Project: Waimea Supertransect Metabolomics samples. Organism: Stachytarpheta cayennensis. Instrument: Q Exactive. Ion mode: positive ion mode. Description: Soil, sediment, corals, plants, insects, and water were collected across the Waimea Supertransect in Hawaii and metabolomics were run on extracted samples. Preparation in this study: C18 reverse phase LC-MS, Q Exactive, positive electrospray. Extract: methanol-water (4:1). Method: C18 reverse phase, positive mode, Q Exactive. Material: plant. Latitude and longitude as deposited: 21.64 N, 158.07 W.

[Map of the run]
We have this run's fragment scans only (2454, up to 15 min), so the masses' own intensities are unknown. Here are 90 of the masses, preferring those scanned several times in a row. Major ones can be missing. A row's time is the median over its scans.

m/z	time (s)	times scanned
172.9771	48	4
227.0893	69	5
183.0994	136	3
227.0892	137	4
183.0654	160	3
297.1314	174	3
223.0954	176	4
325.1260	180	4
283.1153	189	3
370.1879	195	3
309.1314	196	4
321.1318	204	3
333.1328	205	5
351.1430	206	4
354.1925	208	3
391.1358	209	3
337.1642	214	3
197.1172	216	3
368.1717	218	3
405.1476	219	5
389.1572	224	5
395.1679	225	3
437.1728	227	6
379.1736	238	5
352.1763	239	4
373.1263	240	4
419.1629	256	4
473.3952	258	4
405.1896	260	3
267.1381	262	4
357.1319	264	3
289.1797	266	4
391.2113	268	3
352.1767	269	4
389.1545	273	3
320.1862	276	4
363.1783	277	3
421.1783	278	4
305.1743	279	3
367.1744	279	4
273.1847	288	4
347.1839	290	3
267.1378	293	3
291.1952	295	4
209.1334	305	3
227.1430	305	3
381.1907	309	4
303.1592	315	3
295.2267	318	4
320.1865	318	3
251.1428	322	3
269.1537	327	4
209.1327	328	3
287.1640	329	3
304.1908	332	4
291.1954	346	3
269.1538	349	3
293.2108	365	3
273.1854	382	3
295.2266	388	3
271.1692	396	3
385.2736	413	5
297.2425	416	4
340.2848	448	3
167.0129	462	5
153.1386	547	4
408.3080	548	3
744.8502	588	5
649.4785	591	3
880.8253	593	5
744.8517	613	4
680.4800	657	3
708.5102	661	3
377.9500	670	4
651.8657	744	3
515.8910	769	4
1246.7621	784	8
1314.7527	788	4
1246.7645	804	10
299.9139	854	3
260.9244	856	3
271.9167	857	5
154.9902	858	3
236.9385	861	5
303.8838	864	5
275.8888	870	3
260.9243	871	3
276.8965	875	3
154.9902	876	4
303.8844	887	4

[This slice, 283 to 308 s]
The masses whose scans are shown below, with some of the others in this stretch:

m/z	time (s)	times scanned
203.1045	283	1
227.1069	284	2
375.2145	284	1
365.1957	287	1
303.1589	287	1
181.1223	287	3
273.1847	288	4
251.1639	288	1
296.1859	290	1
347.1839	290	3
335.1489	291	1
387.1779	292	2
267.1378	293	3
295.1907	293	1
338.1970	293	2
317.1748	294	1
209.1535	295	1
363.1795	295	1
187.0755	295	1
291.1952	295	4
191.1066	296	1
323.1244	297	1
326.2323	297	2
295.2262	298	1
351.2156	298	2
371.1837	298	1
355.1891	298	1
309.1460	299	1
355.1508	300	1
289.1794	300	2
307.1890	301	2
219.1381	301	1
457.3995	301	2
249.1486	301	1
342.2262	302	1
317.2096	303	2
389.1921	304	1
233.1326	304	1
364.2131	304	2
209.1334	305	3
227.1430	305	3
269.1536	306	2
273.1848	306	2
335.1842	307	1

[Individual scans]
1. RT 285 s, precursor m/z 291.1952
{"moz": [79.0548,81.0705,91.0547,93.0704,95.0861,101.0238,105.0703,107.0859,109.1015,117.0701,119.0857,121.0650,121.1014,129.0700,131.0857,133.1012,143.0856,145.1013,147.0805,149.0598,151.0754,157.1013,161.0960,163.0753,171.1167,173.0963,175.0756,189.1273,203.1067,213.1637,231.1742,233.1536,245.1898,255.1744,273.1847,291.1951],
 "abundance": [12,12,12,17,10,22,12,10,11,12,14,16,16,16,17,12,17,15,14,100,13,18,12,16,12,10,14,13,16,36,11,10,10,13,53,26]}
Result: Composition C18H27O3+; not identified further.

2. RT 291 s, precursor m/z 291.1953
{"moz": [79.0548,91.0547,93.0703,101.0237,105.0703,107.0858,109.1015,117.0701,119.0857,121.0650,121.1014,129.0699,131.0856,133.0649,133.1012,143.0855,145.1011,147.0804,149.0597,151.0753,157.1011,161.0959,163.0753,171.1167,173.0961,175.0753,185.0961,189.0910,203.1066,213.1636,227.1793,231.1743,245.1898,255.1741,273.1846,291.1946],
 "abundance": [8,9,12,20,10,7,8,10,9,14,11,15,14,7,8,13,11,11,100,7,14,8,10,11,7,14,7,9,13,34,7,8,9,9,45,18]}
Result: Composition C18H27O3+; not identified further.

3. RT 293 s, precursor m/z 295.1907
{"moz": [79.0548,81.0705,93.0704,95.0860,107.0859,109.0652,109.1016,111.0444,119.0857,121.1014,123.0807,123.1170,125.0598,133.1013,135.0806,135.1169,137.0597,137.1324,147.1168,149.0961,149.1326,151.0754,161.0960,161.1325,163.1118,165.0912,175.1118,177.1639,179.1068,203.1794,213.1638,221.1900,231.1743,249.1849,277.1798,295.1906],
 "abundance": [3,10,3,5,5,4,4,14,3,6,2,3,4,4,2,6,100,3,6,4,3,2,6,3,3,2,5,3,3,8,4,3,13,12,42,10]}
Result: C17H27O4+; most likely C17H26O4 as [M+H]+. No structure assigned.

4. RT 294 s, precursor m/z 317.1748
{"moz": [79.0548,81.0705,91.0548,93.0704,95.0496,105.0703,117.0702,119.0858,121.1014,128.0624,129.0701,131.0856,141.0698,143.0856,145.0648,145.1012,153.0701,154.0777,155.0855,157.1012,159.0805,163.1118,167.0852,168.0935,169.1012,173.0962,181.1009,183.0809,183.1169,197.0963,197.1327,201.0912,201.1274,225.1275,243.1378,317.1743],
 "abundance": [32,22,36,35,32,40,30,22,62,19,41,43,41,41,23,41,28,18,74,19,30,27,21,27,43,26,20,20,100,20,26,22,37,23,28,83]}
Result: Composition C19H25O4+; not identified further.

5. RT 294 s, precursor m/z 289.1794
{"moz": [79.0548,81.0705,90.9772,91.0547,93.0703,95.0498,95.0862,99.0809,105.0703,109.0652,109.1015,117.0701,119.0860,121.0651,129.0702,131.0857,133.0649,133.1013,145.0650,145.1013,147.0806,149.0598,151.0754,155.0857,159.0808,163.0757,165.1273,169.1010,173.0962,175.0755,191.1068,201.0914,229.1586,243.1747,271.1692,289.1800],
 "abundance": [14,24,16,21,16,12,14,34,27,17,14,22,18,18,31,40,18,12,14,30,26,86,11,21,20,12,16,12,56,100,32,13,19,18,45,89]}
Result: Fragment formulas: 175.0755 C11H11O2+, 173.0962 C12H13O+, 149.0598 C9H9O2+. Composition C18H25O3+; not identified further.

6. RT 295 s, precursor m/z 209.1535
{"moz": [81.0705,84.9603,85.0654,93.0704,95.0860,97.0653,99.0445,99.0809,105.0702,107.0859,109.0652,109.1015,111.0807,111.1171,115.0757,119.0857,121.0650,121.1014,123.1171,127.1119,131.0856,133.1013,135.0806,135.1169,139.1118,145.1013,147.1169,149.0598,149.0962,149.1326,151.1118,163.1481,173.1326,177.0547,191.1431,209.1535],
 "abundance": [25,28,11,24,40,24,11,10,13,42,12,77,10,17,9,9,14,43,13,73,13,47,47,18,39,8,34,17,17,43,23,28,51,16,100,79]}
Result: Composition C13H21O2+; not identified further.

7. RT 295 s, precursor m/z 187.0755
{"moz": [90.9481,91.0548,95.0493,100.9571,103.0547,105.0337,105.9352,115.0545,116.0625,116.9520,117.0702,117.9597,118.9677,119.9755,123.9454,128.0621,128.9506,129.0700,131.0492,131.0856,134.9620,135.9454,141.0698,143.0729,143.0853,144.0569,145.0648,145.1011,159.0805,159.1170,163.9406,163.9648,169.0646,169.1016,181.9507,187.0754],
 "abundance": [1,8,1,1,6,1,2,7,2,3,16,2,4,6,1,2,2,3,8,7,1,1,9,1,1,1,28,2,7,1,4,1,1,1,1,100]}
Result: Composition C12H11O2+; not identified further.

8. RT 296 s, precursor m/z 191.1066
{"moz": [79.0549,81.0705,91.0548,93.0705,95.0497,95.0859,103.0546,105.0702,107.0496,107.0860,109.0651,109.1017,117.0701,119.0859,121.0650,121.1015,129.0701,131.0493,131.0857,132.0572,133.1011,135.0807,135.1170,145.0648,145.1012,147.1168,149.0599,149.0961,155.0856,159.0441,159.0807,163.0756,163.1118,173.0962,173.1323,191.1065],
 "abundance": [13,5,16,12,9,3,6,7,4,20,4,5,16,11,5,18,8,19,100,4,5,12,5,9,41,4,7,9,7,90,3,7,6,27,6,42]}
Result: Composition C12H15O2+; not identified further.

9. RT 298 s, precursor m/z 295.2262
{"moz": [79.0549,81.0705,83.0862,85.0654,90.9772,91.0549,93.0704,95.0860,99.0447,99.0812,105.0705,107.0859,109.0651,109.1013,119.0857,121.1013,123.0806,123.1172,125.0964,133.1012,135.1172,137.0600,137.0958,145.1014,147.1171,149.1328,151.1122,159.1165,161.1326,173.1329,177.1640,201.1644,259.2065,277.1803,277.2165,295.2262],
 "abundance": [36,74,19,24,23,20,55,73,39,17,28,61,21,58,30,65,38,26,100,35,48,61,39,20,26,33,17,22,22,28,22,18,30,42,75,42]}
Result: Fragment formulas: 277.2165 C18H29O2+, 125.0964 C8H13O+, 81.0705 C6H9+. Composition C18H31O3+; not identified further.

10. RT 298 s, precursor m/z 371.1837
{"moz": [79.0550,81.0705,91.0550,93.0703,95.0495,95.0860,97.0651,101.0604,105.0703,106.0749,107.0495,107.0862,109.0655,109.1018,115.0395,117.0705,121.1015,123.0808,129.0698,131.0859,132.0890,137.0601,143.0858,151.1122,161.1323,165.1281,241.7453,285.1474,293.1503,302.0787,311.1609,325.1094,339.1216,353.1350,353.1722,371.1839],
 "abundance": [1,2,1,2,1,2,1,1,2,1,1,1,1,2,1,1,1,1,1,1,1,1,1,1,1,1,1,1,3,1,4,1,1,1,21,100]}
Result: Assigned ions: 353.1722 C20H26NaO4+, 109.1018 C8H13+, 105.0703 C8H9+, 95.0860 C7H11+, 93.0703 C7H9+, 81.0705 C6H9+. C20H28NaO5+; most likely C20H28O5 as [M+Na]+. No structure assigned.

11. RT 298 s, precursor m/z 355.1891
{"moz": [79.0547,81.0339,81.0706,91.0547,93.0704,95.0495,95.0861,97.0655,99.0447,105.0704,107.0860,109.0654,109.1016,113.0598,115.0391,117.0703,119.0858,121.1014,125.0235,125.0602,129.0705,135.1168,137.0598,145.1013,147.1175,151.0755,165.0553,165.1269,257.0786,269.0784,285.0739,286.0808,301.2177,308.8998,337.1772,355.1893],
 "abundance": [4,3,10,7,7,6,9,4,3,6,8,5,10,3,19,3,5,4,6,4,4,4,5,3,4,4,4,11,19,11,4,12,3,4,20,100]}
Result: Ion formula probably C20H28NaO4+. This ion alone may not settle the call.

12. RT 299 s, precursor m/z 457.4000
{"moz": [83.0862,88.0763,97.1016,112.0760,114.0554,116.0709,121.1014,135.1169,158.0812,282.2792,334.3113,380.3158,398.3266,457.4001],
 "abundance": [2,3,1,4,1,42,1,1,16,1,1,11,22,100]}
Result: Assigned ions: 398.3266 C23H44NO4+, 158.0812 C7H12NO3+, 116.0709 C5H10NO2+. Composition C26H53N2O4+; not identified further.

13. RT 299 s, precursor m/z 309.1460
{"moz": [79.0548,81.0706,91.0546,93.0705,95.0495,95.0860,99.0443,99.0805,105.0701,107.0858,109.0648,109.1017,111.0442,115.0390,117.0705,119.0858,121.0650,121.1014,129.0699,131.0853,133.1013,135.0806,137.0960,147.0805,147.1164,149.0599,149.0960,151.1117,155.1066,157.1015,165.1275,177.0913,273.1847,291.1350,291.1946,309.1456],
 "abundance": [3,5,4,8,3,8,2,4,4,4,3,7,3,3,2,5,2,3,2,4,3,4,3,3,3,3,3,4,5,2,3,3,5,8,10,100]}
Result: Neutral losses: H2O to 291.1350. Low-mass fragments fit 119.0858 C9H11+, 109.1017 C8H13+, 95.0860 C7H11+, 93.0705 C7H9+, 81.0706 C6H9+. No confident formula. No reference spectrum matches.

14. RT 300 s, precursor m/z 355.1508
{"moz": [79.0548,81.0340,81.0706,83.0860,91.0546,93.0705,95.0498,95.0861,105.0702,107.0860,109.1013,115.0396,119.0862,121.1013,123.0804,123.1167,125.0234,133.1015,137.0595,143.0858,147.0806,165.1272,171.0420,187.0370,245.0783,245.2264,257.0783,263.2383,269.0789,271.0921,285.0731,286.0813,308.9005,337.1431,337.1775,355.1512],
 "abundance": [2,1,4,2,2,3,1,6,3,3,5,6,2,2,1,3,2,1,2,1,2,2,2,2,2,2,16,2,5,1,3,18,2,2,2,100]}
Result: Assigned ions: 257.0783 C13H14NaO4+, 115.0396 C5H7O3+, 95.0861 C7H11+. C19H24NaO5+; most likely C19H24O5 as [M+Na]+. No structure assigned.

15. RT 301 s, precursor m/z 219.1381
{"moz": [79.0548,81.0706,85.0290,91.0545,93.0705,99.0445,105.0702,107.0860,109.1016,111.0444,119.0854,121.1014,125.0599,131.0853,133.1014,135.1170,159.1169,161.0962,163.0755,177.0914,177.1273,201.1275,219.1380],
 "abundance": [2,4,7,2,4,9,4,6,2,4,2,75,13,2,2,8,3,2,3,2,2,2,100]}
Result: Composition C14H19O2+; not identified further.

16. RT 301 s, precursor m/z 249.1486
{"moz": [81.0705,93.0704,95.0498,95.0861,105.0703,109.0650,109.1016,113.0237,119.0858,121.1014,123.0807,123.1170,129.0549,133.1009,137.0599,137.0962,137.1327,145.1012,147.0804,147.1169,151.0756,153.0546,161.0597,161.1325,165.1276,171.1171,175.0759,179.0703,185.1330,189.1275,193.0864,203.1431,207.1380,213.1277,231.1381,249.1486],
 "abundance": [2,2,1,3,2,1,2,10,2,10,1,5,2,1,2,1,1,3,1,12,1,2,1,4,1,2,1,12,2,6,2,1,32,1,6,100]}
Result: Assigned product ions: 231.1381 C15H19O2+, 207.1380 C13H19O2+, 179.0703 C10H11O3+, 147.1169 C11H15+, 121.1014 C9H13+, 113.0237 C5H5O3+. Composition C15H21O3+; not identified further.

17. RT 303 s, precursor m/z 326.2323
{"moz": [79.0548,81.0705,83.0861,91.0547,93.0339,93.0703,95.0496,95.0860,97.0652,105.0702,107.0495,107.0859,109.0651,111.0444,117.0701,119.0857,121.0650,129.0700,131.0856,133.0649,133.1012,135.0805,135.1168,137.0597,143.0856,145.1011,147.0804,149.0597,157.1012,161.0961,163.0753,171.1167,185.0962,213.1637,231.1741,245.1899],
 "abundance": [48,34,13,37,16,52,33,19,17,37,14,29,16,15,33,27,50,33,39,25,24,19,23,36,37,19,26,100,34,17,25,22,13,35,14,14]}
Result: Fragments: 149.0597 C9H9O2+, 93.0703 C7H9+. Composition C18H32NO4+; not identified further.

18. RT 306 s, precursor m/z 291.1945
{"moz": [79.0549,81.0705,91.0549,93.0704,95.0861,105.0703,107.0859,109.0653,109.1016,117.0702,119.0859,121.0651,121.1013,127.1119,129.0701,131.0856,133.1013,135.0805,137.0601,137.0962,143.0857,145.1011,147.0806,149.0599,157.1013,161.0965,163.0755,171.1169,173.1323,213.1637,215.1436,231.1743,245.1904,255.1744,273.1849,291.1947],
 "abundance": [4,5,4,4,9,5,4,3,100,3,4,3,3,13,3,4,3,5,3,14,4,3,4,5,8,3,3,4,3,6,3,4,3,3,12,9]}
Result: Composition C18H27O3+; not identified further.

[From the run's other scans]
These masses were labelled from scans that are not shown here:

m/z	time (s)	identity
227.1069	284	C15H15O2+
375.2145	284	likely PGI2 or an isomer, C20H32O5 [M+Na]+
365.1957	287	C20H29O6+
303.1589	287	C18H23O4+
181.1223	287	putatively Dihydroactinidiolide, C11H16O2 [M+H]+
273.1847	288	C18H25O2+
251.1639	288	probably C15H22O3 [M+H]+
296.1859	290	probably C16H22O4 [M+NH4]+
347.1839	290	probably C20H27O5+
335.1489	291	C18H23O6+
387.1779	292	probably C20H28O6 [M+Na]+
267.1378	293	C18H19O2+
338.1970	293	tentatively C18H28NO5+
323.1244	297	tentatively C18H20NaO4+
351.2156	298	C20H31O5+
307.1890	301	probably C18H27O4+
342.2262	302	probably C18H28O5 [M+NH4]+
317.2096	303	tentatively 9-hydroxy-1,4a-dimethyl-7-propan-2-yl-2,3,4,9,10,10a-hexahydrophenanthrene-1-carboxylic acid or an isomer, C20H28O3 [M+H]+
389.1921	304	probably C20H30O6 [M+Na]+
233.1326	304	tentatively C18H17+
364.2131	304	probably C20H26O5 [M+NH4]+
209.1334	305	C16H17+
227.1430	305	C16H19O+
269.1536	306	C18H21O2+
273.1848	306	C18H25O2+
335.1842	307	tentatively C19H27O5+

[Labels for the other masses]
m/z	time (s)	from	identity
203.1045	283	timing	probably [M+Na]+ of the molecule that gives 181.1223 (putatively Dihydroactinidiolide)
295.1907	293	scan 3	probably C17H26O4 [M+H]+
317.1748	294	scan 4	C19H25O4+
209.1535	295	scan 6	C13H21O2+
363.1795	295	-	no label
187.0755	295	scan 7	C12H11O2+
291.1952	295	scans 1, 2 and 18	C18H27O3+
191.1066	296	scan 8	C12H15O2+
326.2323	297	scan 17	C18H32NO4+
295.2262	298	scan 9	C18H31O3+
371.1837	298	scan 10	probably C20H28O5 [M+Na]+
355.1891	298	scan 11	tentatively C20H28NaO4+
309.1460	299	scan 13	no label
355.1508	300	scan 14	probably C19H24O5 [M+Na]+
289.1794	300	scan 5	C18H25O3+
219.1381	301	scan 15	C14H19O2+
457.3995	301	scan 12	C26H53N2O4+
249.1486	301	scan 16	C15H21O3+

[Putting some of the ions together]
- At 287 s, 2 masses probably come from one molecule, putatively Dihydroactinidiolide (C11H16O2): 181.1223 [M+H]+ and 203.1045 [M+Na]+.